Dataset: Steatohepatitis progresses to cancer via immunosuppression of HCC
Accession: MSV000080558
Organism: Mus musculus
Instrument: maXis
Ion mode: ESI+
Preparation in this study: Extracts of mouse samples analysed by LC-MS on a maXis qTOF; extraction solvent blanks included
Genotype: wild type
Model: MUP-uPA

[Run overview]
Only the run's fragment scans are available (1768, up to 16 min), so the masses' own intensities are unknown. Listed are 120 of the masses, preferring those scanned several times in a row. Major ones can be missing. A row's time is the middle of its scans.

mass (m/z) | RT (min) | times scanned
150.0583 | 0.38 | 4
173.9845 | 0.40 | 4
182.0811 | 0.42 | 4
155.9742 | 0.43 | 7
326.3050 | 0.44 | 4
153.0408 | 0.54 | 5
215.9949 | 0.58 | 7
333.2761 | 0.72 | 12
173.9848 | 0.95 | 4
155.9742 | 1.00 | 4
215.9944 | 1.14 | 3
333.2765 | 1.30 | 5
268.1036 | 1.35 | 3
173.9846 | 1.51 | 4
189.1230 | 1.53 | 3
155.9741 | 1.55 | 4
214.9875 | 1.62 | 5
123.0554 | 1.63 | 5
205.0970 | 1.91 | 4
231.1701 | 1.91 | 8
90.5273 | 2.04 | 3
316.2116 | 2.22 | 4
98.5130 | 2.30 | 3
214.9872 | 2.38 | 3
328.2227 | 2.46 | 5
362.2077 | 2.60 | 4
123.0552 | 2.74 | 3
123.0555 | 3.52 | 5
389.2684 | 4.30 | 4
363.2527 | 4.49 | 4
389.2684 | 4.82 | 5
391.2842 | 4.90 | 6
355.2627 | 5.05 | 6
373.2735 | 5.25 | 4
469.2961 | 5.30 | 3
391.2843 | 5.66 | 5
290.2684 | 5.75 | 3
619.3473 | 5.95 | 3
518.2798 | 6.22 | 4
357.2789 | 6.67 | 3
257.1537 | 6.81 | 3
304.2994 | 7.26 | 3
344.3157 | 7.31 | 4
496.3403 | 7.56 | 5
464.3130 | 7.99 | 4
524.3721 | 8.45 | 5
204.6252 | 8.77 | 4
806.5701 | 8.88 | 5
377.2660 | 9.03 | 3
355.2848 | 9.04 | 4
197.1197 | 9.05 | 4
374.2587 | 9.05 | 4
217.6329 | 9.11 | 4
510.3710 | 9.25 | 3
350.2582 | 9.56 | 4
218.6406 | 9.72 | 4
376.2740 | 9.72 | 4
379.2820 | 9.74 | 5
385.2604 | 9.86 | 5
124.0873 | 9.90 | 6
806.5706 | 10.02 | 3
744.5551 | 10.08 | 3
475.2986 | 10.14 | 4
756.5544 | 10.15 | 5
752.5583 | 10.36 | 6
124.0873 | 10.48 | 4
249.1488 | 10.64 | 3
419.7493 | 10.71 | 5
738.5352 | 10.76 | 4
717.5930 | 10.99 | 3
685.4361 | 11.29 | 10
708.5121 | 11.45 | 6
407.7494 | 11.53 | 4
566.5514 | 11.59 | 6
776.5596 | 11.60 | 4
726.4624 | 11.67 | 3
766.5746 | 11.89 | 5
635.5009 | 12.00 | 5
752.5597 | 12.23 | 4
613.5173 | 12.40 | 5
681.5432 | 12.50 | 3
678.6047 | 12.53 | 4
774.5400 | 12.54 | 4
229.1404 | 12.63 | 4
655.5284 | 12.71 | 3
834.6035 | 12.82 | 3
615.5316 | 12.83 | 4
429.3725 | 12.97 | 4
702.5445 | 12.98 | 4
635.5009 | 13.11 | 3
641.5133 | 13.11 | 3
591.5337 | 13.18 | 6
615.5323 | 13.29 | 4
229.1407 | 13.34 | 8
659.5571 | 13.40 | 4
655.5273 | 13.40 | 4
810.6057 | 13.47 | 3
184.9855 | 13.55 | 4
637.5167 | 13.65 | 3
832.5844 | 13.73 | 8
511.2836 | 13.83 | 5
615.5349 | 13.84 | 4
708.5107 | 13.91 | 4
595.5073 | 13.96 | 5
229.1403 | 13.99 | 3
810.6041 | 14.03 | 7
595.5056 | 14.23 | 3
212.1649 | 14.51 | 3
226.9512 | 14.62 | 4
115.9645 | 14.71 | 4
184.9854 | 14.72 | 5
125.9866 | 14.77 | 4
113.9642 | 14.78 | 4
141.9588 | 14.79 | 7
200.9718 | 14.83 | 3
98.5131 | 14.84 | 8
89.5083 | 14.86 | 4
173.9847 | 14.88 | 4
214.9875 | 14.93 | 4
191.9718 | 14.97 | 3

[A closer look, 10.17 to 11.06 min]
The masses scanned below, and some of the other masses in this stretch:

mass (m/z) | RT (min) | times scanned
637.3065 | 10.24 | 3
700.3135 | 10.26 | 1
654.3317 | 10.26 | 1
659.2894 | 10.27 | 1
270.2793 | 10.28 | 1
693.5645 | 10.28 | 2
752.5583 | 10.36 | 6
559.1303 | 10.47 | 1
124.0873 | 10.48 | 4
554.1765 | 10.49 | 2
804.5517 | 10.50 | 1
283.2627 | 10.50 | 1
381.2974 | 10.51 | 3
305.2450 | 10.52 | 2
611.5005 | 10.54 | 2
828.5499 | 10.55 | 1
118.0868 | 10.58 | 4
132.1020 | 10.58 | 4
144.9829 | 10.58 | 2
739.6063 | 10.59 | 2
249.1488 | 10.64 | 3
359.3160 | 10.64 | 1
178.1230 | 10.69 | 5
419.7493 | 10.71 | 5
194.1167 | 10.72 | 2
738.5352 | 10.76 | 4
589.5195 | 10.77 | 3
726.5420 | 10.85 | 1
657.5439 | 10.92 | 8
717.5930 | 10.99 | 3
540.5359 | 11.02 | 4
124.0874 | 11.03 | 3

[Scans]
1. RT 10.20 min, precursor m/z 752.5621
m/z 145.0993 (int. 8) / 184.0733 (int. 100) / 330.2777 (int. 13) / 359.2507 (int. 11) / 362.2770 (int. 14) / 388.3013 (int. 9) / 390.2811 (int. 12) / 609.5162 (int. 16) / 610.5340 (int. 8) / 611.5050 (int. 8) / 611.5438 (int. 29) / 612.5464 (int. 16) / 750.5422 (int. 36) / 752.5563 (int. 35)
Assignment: Tentative composition C43H79NO7P+. Confidence 0.58.
Annotated peaks: 145.0993 = C11H13+; 330.2777 = C22H36NO+; 362.2770 = C19H41NO3P+; 611.5438 = C41H71O3+; 612.5464 = C37H75NO3P+; 752.5563 = precursor

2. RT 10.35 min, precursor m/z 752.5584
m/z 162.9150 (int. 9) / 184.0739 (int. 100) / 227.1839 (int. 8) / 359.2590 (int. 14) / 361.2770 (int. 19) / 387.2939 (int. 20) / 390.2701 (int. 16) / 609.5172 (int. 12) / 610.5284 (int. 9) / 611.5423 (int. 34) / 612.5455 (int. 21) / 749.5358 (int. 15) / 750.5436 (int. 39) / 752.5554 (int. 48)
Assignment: Tentative composition C43H79NO7P+. Confidence 0.75. Class: Glycerophospholipids.
Annotated peaks: 359.2590 = C23H35O3+; 610.5284 = C37H73NO3P+; 611.5423 = C41H71O3+; 612.5455 = C37H75NO3P+; 752.5554 = precursor

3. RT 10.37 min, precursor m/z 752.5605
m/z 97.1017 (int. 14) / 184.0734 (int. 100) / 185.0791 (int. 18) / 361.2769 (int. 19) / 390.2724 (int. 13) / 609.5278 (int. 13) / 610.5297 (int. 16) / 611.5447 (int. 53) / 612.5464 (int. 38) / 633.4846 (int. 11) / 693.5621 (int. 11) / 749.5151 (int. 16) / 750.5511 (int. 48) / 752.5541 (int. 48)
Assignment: Tentative composition C43H79NO7P+. Confidence 0.58. Class: Glycerophospholipids.
Annotated peaks: 97.1017 = C7H13+; 390.2724 = C20H41NO4P+; 609.5278 = C41H69O3+; 610.5297 = C37H73NO3P+; 612.5464 = C37H75NO3P+; 752.5541 = precursor

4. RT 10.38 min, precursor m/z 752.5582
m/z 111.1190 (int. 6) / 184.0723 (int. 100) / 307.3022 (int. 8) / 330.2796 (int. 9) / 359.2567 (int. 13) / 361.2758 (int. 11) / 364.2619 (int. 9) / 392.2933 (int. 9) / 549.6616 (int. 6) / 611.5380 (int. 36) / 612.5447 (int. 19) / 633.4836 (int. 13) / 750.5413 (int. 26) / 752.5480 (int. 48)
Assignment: Tentative composition C43H79NO7P+. Confidence 0.75. Class: Glycerophospholipids.
Annotated peaks: 184.0723 = C5H15NO4P+; 330.2796 = C22H36NO+; 359.2567 = C23H35O3+; 611.5380 = C41H71O3+; 612.5447 = C37H75NO3P+

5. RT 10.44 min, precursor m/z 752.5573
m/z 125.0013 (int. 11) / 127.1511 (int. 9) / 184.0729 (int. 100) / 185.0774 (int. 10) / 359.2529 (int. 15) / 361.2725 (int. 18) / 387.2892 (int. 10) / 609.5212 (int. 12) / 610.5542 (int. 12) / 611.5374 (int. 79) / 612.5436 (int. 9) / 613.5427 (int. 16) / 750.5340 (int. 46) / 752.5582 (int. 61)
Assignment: Tentative composition C43H79NO7P+. Confidence 0.75. Class: Glycerophospholipids.
Annotated peaks: 184.0729 = C5H15NO4P+; 361.2725 = C23H37O3+; 387.2892 = C25H39O3+; 610.5542 = C41H72NO2+; 611.5374 = C41H71O3+; 752.5582 = precursor

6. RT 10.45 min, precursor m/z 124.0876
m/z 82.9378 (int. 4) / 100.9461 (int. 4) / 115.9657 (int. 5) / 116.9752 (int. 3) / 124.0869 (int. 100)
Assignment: Composition C6H10N3+; not identified further. A better scan would help confirm this.

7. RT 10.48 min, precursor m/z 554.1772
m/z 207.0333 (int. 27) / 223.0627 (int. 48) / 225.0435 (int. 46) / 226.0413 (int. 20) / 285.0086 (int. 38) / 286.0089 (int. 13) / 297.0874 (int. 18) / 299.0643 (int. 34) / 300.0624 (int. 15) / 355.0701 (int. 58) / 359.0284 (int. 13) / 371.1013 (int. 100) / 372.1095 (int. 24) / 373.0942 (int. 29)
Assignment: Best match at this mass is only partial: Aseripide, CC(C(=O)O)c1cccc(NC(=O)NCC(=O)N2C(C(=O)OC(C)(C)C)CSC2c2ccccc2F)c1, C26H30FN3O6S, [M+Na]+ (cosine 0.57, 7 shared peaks).

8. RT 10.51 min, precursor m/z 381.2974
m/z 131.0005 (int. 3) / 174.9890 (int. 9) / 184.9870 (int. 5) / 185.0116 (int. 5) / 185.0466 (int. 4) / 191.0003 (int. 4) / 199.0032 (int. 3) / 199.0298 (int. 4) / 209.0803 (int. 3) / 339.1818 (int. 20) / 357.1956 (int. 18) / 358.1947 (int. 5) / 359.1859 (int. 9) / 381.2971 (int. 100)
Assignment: Tentative composition C21H42NaO4+. A better scan would help confirm this.

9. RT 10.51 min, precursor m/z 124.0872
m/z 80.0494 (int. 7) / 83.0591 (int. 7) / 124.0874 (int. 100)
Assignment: Composition C6H10N3+; not identified further. A better scan would help confirm this. Confidence 0.98.
Annotated peaks: 80.0494 = C5H6N+ loss of CH4N2; 83.0591 = C4H7N2+ loss of C2H3N; 124.0874 = precursor

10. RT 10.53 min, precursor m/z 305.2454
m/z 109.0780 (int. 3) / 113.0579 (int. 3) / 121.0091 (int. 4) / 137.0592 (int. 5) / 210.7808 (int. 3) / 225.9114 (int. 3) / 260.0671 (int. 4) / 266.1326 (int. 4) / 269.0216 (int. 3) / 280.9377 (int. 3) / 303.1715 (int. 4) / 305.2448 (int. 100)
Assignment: Tentative composition C20H33O2+. A better scan would help confirm this.

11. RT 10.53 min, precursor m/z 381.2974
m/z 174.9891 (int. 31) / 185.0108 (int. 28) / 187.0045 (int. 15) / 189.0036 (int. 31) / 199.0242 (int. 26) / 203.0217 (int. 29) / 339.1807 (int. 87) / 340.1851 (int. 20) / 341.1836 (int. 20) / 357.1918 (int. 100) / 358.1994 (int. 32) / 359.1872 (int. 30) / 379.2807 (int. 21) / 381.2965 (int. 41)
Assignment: Tentative composition C21H42NaO4+. A better scan would help confirm this. Some main peaks are unassigned, so the spectrum may be mixed.

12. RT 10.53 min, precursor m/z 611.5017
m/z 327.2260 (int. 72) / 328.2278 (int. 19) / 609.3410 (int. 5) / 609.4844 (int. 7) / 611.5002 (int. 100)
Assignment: Likely formula C38H68O4 ([M+Na]+, ion C38H68NaO4+). Confidence 0.73.
Candidates for C38H68O4 [M+Na]+, with the chance of each: CCC=CCC=CCC=CCCCCCCCC(=O)OC(CCCCCC)CCCCCCCCCCCCC(=O)O (7%); CCC=CCC=CCC=CCCCCCCCC(=O)OC(CCCCCCCC)CCCCCCCCCCC(=O)O (7%); 5-[(9Z,12Z,15Z)-octadeca-9,12,15-trienoyl]oxyicosanoic acid, CCC=CCC=CCC=CCCCCCCCC(=O)OC(CCCCCCCCCCCCCCC)CCCC(=O)O (7%); CCC=CCC=CCC=CCCCCCCCC(=O)OC(CCCCCCCCCC)CCCCCCCCC(=O)O (5%); CCC=CCC=CCC=CCCCCCCCC(=O)OC(CCCCCCC)CCCCCCCCCCCC(=O)O (5%); not listed (69%)
Annotated peaks: 327.2260 = C20H32NaO2+; 611.5002 = precursor

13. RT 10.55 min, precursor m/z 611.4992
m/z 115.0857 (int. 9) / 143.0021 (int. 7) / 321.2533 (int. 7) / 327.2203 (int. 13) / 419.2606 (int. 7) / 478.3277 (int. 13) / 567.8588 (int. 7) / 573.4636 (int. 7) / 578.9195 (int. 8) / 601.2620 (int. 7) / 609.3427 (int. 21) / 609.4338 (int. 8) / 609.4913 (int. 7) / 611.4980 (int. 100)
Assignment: Tentative composition C38H68NaO4+. A better scan would help confirm this.

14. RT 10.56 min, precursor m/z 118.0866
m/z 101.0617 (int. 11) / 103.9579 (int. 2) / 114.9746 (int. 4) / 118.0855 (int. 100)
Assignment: Tentative composition C5H12NO2+.

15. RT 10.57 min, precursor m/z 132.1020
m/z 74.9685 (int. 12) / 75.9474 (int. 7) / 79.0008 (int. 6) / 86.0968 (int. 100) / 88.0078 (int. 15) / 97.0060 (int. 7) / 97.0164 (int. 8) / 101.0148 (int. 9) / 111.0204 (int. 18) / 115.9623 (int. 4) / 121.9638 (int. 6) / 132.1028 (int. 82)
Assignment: Tentatively Leucine, CC(C)CC(N)C(=O)O or a related isomer (C6H13NO2, [M+H]+). Confidence 0.54. Class: Carboxylic acids and derivatives. A better scan would help confirm this.
Annotated peaks: 86.0968 = C5H12N+ loss of CH2O2; 132.1028 = precursor

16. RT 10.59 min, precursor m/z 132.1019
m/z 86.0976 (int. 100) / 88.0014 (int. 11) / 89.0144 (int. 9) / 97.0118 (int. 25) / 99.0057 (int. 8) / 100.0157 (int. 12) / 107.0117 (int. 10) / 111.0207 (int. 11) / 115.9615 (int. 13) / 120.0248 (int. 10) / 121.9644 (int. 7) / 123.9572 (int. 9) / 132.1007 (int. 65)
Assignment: Tentatively Leucine, CC(C)CC(N)C(=O)O or a related isomer (C6H13NO2, [M+H]+). Confidence 0.55. Class: Carboxylic acids and derivatives. A better scan would help confirm this.
Annotated peaks: 86.0976 = C5H12N+ loss of CH2O2; 132.1007 = precursor

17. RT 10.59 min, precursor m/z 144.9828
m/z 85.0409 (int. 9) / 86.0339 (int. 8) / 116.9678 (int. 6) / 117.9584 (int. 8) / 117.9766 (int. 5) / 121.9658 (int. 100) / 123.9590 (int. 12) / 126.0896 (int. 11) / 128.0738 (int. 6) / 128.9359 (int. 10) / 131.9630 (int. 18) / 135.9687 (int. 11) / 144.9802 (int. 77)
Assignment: Reads as inorganic or metal-containing ion. Confidence 0.80.

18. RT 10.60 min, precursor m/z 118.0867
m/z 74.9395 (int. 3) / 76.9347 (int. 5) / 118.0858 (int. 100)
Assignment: Tentative composition C5H12NO2+.

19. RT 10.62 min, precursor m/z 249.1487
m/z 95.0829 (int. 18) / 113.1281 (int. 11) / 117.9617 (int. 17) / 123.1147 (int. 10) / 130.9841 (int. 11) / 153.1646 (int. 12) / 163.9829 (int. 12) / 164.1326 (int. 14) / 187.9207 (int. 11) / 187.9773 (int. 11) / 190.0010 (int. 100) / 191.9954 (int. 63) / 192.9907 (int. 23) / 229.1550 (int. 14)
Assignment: Tentative composition C15H21O3+. A better scan would help confirm this. Some main peaks are unassigned, so the spectrum may be mixed.

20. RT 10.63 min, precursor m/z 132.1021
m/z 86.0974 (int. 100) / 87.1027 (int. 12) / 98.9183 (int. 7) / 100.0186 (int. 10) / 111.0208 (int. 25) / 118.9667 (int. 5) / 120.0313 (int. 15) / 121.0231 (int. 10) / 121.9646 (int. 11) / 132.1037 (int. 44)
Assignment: Tentatively Leucine, CC(C)CC(N)C(=O)O or a related isomer (C6H13NO2, [M+H]+). Confidence 0.59. Class: Carboxylic acids and derivatives. A better scan would help confirm this.
Annotated peaks: 86.0974 = C5H12N+ loss of CH2O2

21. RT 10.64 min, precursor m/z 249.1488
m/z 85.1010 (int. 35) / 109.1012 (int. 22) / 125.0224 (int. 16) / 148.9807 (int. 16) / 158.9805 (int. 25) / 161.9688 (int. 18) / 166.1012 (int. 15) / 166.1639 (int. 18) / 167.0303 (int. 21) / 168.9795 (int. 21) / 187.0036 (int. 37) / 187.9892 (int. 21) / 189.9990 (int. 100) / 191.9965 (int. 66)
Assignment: Tentative composition C15H21O3+. A better scan would help confirm this. Some main peaks are unassigned, so the spectrum may be mixed.

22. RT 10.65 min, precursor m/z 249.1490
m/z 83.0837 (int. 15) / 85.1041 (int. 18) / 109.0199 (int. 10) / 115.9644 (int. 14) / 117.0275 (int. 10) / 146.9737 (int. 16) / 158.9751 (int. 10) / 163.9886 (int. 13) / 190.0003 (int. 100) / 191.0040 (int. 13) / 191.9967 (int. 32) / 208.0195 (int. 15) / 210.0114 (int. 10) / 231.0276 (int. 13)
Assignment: Tentative composition C15H21O3+. A better scan would help confirm this. Some main peaks are unassigned, so the spectrum may be mixed.

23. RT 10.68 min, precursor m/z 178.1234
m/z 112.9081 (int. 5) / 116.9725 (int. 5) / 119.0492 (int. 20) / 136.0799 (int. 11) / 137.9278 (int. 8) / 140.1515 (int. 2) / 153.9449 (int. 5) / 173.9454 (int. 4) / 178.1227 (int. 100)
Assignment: Tentative composition C11H16NO+.

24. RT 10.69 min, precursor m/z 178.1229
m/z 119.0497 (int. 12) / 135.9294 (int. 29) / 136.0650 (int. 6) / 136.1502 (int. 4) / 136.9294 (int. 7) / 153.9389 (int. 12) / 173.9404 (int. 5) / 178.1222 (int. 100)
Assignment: Tentative composition C11H16NO+.

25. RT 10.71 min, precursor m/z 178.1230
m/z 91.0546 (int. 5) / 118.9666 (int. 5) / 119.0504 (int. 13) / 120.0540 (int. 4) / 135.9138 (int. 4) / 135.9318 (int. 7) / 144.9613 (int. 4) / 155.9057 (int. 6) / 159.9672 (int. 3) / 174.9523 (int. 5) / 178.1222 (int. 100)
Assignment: Tentative composition C11H16NO+.

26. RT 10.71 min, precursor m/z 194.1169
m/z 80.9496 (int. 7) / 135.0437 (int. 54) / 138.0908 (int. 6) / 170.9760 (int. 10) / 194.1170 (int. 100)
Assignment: Likely formula C11H15NO2 ([M+H]+, ion C11H16NO2+). Confidence 0.83.
Candidates for C11H15NO2 [M+H]+, with the chance of each: 1,3-Benzodioxolylbutanamine, CCC(N)Cc1ccc2c(c1)OCO2 (8%); N-(1,3-benzodioxol-5-ylmethyl)propan-2-amine, CC(C)NCc1ccc2c(c1)OCO2 (4%); not listed (88%)
Annotated peaks: 135.0437 = C8H7O2+ loss of C3H9N; 138.0908 = C8H12NO+ loss of C3H4O; 194.1170 = precursor

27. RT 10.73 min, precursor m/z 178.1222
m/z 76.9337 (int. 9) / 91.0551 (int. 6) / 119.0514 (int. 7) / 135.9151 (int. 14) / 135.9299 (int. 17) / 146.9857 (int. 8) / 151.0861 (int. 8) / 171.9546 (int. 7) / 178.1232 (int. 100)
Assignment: Composition C11H16NO+; not identified further. A better scan would help confirm this.

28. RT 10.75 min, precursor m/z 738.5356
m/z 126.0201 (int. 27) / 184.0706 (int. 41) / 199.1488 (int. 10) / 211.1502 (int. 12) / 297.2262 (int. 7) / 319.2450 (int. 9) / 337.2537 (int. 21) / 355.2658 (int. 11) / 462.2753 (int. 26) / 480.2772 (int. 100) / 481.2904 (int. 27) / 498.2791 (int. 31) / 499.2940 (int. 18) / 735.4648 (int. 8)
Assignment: Tentative composition C42H77NO7P+. A better scan would help confirm this.

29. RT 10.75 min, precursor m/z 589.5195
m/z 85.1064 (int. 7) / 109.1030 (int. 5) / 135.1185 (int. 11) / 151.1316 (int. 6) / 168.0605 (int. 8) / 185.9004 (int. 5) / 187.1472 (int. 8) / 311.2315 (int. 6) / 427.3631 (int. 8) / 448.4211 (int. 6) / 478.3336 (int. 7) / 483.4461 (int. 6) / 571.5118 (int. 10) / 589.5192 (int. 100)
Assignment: Tentative composition C38H69O4+.

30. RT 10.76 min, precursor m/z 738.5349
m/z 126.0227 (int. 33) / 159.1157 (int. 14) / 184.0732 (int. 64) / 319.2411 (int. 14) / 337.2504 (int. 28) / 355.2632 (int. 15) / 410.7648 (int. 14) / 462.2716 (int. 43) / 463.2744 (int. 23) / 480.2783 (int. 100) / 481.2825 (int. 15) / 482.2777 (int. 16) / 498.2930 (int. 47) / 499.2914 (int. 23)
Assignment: Tentative composition C42H77NO7P+. A better scan would help confirm this. Confidence 0.68.
Annotated peaks: 159.1157 = C12H15+; 498.2930 = C26H45NO6P+

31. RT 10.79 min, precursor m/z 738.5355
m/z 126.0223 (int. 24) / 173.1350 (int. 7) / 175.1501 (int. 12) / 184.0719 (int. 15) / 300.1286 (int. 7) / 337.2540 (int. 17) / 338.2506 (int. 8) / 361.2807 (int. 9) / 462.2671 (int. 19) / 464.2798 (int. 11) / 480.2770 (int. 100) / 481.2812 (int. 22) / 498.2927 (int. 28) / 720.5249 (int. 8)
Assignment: Tentative composition C42H77NO7P+. A better scan would help confirm this. Some main peaks are unassigned, so the spectrum may be mixed.

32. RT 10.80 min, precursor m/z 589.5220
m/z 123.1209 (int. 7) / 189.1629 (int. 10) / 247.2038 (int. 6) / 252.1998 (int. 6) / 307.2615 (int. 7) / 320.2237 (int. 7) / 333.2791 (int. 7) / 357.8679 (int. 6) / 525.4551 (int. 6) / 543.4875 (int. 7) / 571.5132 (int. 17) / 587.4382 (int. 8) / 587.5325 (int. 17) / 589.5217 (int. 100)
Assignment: Neutral losses: H2O to 571.5132.

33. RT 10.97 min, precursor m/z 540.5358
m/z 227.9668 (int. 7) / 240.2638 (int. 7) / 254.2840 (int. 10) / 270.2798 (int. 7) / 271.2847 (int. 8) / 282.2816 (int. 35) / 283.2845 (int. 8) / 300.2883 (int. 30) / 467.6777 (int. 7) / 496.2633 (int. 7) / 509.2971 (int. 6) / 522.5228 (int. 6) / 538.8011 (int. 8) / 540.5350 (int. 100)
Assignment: Tentative composition C34H70NO3+.

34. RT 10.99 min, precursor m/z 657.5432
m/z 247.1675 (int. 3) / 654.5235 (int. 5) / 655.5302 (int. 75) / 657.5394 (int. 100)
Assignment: Tentative formulas, best first: C42H73O5+, score 0.35.

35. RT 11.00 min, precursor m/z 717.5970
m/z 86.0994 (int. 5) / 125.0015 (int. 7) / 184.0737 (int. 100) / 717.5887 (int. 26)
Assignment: Likely formula C40H81N2O6P ([M+H]+, ion C40H82N2O6P+). A better scan would help confirm this. Confidence 0.77.

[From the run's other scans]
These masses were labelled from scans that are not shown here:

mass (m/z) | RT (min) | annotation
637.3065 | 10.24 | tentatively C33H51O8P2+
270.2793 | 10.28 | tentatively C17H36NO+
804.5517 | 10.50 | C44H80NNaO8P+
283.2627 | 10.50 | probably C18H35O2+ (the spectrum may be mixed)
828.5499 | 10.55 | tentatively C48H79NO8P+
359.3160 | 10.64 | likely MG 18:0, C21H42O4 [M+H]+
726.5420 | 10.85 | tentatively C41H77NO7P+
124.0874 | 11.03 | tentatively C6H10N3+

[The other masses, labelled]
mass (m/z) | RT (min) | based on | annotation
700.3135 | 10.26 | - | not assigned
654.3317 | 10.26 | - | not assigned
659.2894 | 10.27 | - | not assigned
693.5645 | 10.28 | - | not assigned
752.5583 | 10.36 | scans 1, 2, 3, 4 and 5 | tentatively C43H79NO7P+
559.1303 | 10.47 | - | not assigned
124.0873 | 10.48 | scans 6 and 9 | probably C6H10N3+
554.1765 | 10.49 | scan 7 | not assigned
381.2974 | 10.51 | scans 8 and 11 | tentatively C21H42NaO4+
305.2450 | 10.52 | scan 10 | tentatively C20H33O2+
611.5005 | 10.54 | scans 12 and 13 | probably C38H68O4 [M+Na]+
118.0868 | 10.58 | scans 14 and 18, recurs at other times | tentatively C5H12NO2+ (perhaps background, or a peak's tail)
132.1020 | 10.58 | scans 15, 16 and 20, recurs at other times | tentatively Leucine or an isomer, C6H13NO2 [M+H]+ (perhaps background, or a peak's tail)
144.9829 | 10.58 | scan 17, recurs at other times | probably an inorganic or metal-containing ion (perhaps background, or a peak's tail)
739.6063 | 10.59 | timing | probably [2M+Na]+ of the molecule that gives 359.3160 (likely MG 18:0)
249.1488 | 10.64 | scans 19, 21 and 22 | tentatively C15H21O3+ (the spectrum may be mixed)
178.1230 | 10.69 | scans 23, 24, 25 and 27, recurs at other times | tentatively C11H16NO+ (perhaps background, or a peak's tail)
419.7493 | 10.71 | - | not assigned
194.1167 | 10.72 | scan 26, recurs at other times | probably C11H15NO2 [M+H]+ (perhaps background, or a peak's tail)
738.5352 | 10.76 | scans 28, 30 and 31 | tentatively C42H77NO7P+
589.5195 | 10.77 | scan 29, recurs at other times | tentatively C38H69O4+ (perhaps background, or a peak's tail)
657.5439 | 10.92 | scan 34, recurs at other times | not assigned (perhaps background, or a peak's tail)
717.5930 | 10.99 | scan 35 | probably C40H81N2O6P [M+H]+
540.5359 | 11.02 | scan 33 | tentatively C34H70NO3+

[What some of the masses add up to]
- At 10.64 min, 2 masses probably come from one molecule, likely MG 18:0 (C21H42O4): 359.3160 [M+H]+ and 739.6063 [2M+Na]+.